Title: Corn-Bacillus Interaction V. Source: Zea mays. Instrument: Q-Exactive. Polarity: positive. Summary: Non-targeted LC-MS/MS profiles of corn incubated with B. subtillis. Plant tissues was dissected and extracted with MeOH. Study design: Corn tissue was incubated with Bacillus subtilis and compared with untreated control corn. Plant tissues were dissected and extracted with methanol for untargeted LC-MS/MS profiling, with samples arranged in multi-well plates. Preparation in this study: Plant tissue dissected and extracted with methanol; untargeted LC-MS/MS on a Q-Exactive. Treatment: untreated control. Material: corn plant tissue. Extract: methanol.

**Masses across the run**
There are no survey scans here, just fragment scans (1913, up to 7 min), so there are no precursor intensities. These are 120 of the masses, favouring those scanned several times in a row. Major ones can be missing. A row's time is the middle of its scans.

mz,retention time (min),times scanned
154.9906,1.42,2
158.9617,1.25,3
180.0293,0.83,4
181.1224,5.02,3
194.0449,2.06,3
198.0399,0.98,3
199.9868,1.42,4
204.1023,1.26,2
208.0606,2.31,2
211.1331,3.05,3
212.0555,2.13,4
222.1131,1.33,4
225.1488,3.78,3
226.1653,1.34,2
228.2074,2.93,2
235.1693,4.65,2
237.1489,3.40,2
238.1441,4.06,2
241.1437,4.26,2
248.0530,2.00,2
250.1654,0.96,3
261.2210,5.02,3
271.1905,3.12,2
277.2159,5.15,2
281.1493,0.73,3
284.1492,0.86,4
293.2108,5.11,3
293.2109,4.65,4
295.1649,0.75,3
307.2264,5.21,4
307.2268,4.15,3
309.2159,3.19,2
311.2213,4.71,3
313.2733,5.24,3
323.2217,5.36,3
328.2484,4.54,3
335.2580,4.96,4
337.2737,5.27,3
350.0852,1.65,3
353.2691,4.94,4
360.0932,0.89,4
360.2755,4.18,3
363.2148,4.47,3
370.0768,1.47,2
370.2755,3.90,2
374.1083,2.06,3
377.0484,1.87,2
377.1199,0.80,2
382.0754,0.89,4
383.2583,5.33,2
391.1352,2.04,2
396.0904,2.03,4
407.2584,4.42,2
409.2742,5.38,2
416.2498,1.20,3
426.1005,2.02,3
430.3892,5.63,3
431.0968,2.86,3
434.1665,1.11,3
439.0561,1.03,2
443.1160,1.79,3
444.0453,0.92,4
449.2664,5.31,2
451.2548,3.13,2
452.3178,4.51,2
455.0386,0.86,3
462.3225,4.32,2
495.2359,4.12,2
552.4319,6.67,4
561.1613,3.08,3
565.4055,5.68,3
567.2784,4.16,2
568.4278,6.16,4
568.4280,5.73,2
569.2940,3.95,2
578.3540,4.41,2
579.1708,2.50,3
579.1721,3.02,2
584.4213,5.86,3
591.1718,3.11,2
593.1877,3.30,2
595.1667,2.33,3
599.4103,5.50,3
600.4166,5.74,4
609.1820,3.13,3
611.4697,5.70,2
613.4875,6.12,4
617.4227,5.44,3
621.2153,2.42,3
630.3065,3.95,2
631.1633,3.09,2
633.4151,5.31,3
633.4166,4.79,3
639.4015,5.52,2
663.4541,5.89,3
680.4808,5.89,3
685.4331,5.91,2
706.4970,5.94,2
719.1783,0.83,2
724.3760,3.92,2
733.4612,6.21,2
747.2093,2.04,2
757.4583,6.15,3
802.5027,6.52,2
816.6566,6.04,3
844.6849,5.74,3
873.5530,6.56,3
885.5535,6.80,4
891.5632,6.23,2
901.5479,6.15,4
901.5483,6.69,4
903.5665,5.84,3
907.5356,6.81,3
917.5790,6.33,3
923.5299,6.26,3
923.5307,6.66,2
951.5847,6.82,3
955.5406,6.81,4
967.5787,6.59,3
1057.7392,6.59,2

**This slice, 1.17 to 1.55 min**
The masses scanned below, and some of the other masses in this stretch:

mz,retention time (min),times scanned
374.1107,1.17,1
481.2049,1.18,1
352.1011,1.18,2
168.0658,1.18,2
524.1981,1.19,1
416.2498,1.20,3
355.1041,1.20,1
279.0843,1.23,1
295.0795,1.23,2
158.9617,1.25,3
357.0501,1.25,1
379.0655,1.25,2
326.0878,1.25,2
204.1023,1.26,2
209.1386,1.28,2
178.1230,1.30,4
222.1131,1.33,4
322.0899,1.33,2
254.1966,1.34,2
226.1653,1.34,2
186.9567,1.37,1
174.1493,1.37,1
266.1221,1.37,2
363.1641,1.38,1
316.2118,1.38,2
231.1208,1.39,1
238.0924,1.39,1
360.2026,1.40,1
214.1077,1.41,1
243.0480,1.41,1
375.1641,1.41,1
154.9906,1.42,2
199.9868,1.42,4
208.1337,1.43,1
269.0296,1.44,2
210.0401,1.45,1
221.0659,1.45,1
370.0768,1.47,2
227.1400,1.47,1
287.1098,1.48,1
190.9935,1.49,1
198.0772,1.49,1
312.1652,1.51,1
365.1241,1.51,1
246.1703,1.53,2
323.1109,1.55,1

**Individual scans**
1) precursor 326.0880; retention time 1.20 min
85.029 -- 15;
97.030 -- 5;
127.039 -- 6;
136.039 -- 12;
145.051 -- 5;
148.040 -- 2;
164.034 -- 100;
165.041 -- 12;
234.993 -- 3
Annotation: C14H16NO8+; most likely C14H15NO8 as [M+H]+. No structure assigned.
Annotated peaks:
  164.034 C8H6NO3+
  136.039 C7H6NO2+
  127.039 C6H7O3+
  85.029 C4H5O2+
Structure candidates, most likely first:
  0.06 DIBOA + O-Hex, O=C1C(OC2OC(CO)C(O)C(O)C2O)Oc2ccccc2N1O as [M+H-H2O]+
  0.04 O=C1Nc2c(OC3OC(CO)C(O)C(O)C3O)cccc2C1=O as [M+H]+ (in silico)
  0.03 O=C1Nc2ccc(OC3OC(CO)C(O)C(O)C3O)cc2C1=O as [M+H]+ (in silico)
  0.87 not listed

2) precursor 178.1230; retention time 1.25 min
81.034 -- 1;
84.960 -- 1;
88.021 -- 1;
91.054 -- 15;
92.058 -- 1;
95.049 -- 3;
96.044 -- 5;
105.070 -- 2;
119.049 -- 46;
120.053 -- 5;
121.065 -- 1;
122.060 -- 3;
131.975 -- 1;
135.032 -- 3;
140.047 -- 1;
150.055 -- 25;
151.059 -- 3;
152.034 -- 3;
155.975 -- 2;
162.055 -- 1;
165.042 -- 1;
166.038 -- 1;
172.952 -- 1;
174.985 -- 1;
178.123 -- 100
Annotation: The ion is C11H16NO+.
Annotated peaks:
  178.123 precursor
  122.060 C7H8NO+ loss of C4H8
  119.049 C8H7O+ loss of C3H9N
  96.044 C5H6NO+ loss of C6H10
  95.049 C6H7O+ loss of C5H9N
  91.054 C7H7+ loss of C4H9NO

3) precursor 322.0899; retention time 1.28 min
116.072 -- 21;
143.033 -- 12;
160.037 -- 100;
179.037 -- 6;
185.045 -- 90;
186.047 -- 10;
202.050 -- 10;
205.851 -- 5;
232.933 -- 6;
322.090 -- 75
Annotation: C13H17NNaO7+; most likely C13H17NO7 as [M+Na]+. No structure assigned.
Annotated peaks:
  322.090 precursor
  202.050 C11H8NO3+
  185.045 C8H9O5+
  160.037 C7H7NNaO2+
Structure candidates for C13H17NO7 [M+Na]+, most likely first:
  0.36 anthraniloyl-O-glucose, Nc1ccccc1C(=O)OC1OC(CO)C(O)C(O)C1O
  0.07 O=C(O)c1ccccc1NC1OC(CO)C(O)C(O)C1O
  0.57 not listed

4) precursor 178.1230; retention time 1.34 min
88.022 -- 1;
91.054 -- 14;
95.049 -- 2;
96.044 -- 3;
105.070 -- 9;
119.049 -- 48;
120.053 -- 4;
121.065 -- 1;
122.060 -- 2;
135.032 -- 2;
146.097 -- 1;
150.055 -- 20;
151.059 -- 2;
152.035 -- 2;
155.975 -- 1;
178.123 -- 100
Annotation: The ion is C11H16NO+.
Annotated peaks:
  178.123 precursor
  119.049 C8H7O+ loss of C3H9N
  105.070 C8H9+ loss of C3H7NO
  96.044 C5H6NO+ loss of C6H10
  91.054 C7H7+ loss of C4H9NO

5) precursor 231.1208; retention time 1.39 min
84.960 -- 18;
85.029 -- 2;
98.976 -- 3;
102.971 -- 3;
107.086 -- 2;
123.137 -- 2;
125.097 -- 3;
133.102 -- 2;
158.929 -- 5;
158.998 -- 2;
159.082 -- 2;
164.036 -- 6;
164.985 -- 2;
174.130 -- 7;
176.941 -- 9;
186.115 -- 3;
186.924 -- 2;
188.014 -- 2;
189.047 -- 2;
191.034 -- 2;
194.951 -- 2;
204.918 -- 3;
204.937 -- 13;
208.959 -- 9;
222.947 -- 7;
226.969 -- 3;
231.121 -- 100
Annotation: The ion is C9H20NaO5+. This ion alone may not settle the call.

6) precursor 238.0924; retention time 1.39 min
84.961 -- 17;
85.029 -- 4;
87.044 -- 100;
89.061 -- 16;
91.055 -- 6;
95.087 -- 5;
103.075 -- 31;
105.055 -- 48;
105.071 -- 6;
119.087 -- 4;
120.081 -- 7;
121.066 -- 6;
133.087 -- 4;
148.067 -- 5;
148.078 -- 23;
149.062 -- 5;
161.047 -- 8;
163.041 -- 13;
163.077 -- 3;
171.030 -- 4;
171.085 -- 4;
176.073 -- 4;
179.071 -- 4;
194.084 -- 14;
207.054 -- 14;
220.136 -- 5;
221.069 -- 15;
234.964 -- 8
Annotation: C8H16NO7+; most likely C8H12O7 as [M+NH4]+. No structure assigned.
Annotated peaks:
  133.087 C6H13O3+
  105.055 C4H9O3+
  103.075 C5H11O2+
  91.055 C7H7+
  89.061 C4H9O2+
  87.044 C4H7O2+

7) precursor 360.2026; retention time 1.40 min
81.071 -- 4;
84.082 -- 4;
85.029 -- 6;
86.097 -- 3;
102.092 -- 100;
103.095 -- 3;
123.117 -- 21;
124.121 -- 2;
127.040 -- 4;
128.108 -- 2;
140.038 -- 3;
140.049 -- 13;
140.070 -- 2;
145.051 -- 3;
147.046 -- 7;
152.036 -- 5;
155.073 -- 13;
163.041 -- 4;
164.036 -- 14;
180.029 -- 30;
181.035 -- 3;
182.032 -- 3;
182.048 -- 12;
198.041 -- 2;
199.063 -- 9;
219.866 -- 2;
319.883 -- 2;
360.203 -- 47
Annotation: Tentative composition C17H30NO7+. A better scan would help confirm this.
Annotated peaks:
  360.203 precursor
  180.029 C8H6NO4+
  155.073 C11H9N+•
  140.049 C10H6N+
  123.117 C9H15+
  102.092 C5H12NO+
  85.029 C4H5O2+
  84.082 C5H10N+

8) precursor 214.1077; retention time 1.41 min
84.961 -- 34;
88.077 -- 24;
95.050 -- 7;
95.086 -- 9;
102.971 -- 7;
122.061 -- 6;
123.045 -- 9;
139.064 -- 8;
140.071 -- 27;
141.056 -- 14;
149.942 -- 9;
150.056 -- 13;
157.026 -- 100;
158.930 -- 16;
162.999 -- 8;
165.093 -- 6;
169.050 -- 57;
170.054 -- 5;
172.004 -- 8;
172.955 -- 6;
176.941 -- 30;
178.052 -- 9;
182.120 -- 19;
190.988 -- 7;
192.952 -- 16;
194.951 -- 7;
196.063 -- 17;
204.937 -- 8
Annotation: The ion is C10H16NO4+. A better scan would help confirm this. Some main peaks are unassigned, so the spectrum may be mixed.

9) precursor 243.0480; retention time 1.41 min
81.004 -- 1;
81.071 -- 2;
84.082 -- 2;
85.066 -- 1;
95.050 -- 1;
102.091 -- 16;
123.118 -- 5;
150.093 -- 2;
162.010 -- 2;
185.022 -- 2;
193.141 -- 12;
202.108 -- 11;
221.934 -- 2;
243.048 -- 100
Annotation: Appears at about the same time as scan 6, and together they fit one molecule, C8H12O7, as [M+NH4]+ there and [M+Na]+ here. That would make the ion C8H12NaO7+.

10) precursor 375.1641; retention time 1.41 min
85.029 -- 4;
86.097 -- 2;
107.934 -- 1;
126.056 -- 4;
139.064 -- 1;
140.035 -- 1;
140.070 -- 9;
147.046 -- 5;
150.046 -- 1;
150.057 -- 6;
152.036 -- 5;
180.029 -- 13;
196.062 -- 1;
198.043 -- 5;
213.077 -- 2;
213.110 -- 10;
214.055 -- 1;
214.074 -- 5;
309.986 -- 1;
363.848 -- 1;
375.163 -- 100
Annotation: Losses from the precursor: C6H10O5 to 213.110. Low-mass fragments fit 140.035 C6H6NO3+, 126.056 C6H8NO2+, 86.097 C5H12N+, 85.029 C4H5O2+. Often a marker: 86.097 (leucine or isoleucine immonium); isomers are possible.

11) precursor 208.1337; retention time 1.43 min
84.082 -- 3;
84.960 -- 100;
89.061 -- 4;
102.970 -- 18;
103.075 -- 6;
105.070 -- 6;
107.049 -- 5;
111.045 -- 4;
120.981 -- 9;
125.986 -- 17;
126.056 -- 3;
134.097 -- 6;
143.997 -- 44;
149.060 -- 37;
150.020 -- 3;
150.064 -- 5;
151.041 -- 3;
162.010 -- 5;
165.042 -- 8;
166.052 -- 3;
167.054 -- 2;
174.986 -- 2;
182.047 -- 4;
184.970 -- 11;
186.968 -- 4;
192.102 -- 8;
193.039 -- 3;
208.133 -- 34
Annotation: Tentative composition C12H18NO2+. Some main peaks are unassigned, so the spectrum may be mixed.

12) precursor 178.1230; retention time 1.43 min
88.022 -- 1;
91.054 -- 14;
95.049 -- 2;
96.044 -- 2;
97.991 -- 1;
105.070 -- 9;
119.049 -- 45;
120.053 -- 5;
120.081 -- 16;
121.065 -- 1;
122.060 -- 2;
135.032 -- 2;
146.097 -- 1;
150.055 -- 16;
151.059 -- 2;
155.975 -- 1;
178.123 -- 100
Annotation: The ion is C11H16NO+.
Annotated peaks:
  178.123 precursor
  120.081 C8H10N+ loss of C3H6O
  119.049 C8H7O+ loss of C3H9N
  105.070 C8H9+ loss of C3H7NO
  96.044 C5H6NO+ loss of C6H10
  91.054 C7H7+ loss of C4H9NO

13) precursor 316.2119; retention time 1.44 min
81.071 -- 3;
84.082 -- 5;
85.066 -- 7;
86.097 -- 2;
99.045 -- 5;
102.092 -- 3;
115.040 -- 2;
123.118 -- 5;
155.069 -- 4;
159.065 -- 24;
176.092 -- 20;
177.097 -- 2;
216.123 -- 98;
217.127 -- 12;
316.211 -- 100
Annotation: [M+H]+ of C16H29NO5; best candidate, uncertain: COC(=O)CCC(=O)OCCN1C(C)(C)CC(O)CC1(C)C.
Annotated peaks:
  316.211 precursor
  216.123 C10H18NO4+
  176.092 C7H14NO4+
  159.065 C7H11O4+
  84.082 C5H10N+
Structure candidates for C16H29NO5 [M+H]+, most likely first:
  0.64 COC(=O)CCC(=O)OCCN1C(C)(C)CC(O)CC1(C)C
  0.06 C=C(CC(=O)OC)OOCCN1C(C)(C)CC(O)CC1(C)C
  0.03 COC(=O)CCC(=O)OCCN1C(C)(C)CCC(O)C1(C)C
  0.27 not listed

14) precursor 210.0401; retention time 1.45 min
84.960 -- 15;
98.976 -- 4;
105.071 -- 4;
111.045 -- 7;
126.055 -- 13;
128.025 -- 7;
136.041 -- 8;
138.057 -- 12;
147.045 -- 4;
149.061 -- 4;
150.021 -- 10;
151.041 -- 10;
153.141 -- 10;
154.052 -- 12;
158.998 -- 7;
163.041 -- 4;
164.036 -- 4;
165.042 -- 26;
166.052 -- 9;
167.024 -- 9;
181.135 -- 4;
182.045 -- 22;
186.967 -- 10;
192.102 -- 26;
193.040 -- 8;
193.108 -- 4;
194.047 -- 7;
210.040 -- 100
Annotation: The ion is C9H8NO5+. A better scan would help confirm this.

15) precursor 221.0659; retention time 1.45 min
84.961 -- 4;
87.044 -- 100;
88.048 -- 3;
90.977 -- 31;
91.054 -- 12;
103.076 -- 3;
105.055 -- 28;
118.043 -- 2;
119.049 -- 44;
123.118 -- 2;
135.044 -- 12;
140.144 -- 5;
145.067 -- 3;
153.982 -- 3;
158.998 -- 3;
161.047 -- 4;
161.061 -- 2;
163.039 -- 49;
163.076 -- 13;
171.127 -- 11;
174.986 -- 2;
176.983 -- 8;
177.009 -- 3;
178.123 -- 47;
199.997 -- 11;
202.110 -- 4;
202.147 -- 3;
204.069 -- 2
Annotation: Appears at about the same time as scan 6, and the two masses fit one molecule, C8H12O7, as [M+NH4]+ there and [M+H]+ here. So this ion is probably C8H13O7+.

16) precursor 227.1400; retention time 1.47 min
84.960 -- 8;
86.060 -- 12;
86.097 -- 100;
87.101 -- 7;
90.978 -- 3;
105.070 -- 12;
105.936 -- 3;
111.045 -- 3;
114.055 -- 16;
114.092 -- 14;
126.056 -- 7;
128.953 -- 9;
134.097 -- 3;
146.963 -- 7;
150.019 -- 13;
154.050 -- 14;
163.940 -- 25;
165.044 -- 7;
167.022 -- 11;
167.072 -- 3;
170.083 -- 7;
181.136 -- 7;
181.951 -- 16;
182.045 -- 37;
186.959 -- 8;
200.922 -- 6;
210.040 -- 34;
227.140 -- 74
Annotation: C11H19N2O3+; most likely C11H18N2O3 as [M+H]+. No structure assigned. Class: Carboxylic acids and derivatives.
Annotated peaks:
  227.140 precursor
  154.050 C7H8NO3+ loss of C4H11N
  114.092 C6H12NO+
  114.055 C5H8NO2+
  105.070 C8H9+
  86.097 C5H12N+
  86.060 C4H8NO+

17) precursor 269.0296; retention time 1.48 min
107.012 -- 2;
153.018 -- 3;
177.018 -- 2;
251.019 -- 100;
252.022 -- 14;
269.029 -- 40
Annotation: Level 4: C11H9O8+.
Annotated peaks:
  269.029 precursor
  251.019 C11H7O7+ loss of H2O

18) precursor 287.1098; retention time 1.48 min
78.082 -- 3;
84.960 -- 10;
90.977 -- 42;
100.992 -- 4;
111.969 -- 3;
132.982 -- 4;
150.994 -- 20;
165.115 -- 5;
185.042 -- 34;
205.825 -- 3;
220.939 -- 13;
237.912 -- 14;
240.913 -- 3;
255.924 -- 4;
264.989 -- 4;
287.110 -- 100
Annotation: Tentative composition C11H20NaO7+. A better scan would help confirm this.

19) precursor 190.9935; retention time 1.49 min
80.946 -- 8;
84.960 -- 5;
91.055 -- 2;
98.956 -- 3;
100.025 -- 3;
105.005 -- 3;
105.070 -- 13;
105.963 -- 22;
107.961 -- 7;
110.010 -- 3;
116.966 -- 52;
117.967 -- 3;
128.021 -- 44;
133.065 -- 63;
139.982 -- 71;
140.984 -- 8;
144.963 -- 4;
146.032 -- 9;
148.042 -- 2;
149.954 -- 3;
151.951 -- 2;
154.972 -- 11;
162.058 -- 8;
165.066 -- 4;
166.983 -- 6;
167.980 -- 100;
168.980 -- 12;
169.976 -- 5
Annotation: Likely inorganic or metal-containing ion.

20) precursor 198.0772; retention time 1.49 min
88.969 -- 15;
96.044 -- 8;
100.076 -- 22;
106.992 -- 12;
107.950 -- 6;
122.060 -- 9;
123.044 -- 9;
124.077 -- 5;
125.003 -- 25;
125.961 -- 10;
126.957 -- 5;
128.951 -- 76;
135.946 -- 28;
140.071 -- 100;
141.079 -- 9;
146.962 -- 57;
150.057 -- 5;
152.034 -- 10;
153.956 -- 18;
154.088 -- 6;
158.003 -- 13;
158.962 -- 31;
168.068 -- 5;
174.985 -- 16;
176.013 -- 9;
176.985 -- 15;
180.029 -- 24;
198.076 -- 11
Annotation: Tentative composition C9H12NO4+. A better scan would help confirm this. Some main peaks are unassigned, so the spectrum may be mixed.

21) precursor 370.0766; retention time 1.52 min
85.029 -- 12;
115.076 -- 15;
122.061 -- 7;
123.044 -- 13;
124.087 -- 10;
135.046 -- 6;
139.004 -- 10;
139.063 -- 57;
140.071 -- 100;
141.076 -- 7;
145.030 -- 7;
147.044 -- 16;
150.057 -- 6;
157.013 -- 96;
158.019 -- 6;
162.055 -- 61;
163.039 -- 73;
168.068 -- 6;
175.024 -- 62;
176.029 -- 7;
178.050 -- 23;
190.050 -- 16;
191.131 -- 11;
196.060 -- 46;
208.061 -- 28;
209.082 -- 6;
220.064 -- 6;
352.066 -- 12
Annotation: C15H16NO10+; most likely C15H15NO10 as [M+H]+. No structure assigned.
Annotated peaks:
  352.066 C15H14NO9+ loss of H2O
  208.061 C10H10NO4+
  196.060 C9H10NO4+
  190.050 C10H8NO3+
  178.050 C9H8NO3+
  175.024 C6H7O6+
  163.039 C9H7O3+
  162.055 C9H8NO2+
  157.013 C6H5O5+
  147.044 C9H7O2+
  140.071 C7H10NO2+
  139.063 C7H9NO2+•
  123.044 C7H7O2+
  115.076 C6H11O2+
  85.029 C4H5O2+

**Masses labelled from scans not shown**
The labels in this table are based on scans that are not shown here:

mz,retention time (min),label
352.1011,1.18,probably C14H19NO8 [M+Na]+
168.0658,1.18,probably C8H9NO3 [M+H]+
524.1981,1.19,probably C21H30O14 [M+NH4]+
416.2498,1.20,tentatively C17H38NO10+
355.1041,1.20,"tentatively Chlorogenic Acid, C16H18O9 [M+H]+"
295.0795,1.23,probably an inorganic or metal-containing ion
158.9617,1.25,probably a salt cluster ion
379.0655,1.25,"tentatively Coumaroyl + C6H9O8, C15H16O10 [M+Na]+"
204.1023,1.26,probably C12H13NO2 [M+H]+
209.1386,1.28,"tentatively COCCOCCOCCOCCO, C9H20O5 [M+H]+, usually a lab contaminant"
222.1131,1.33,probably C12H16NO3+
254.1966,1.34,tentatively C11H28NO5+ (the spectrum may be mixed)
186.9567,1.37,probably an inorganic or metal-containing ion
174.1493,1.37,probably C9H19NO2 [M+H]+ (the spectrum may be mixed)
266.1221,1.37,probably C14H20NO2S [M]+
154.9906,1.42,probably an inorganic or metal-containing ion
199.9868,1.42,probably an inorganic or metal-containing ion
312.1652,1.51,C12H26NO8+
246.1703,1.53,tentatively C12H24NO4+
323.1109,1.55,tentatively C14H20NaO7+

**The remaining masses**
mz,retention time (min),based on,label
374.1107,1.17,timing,probably [M+NH4]+ of the molecule that gives 379.0655 (tentatively Coumaroyl + C6H9O8)
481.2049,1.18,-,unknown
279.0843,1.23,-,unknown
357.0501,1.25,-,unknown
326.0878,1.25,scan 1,probably C14H15NO8 [M+H]+
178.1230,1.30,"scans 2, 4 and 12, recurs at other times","C11H16NO+ (perhaps background, or a peak's tail)"
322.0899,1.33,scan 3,probably C13H17NO7 [M+Na]+
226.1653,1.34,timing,"probably [M+NH4]+ of the molecule that gives 209.1386 (tentatively COCCOCCOCCOCCO), usually a lab contaminant"
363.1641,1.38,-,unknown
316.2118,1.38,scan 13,"tentatively COC(=O)CCC(=O)OCCN1C(C)(C)CC(O)CC1(C)C, C16H29NO5 [M+H]+, usually a lab contaminant"
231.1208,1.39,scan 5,probably C9H20NaO5+
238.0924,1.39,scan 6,probably C8H12O7 [M+NH4]+
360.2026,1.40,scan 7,tentatively C17H30NO7+
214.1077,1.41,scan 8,probably C10H16NO4+ (the spectrum may be mixed)
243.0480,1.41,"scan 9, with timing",probably [M+Na]+ of the molecule that gives 238.0924 (C8H12O7)
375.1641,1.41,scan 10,unknown
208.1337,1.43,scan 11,tentatively C12H18NO2+ (the spectrum may be mixed)
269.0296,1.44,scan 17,C11H9O8+
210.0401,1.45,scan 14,probably C9H8NO5+
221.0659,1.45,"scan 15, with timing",probably [M+H]+ of the molecule that gives 238.0924 (C8H12O7)
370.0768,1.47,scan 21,probably C15H15NO10 [M+H]+
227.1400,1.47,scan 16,probably C11H18N2O3 [M+H]+
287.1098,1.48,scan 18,tentatively C11H20NaO7+
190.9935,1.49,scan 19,probably an inorganic or metal-containing ion
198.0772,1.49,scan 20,tentatively C9H12NO4+ (the spectrum may be mixed)
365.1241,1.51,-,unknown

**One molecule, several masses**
- At 1.25 min, 2 masses probably come from one molecule, tentatively Coumaroyl + C6H9O8 (C15H16O10): 379.0655 [M+Na]+ and 374.1107 [M+NH4]+.
- At 1.28 min, 2 masses probably come from one molecule, tentatively COCCOCCOCCOCCO (C9H20O5), usually a lab contaminant: 209.1386 [M+H]+ and 226.1653 [M+NH4]+.
- At 1.39 min, 3 masses probably come from one molecule, C8H12O7: 238.0924 [M+NH4]+, 221.0659 [M+H]+ and 243.0480 [M+Na]+.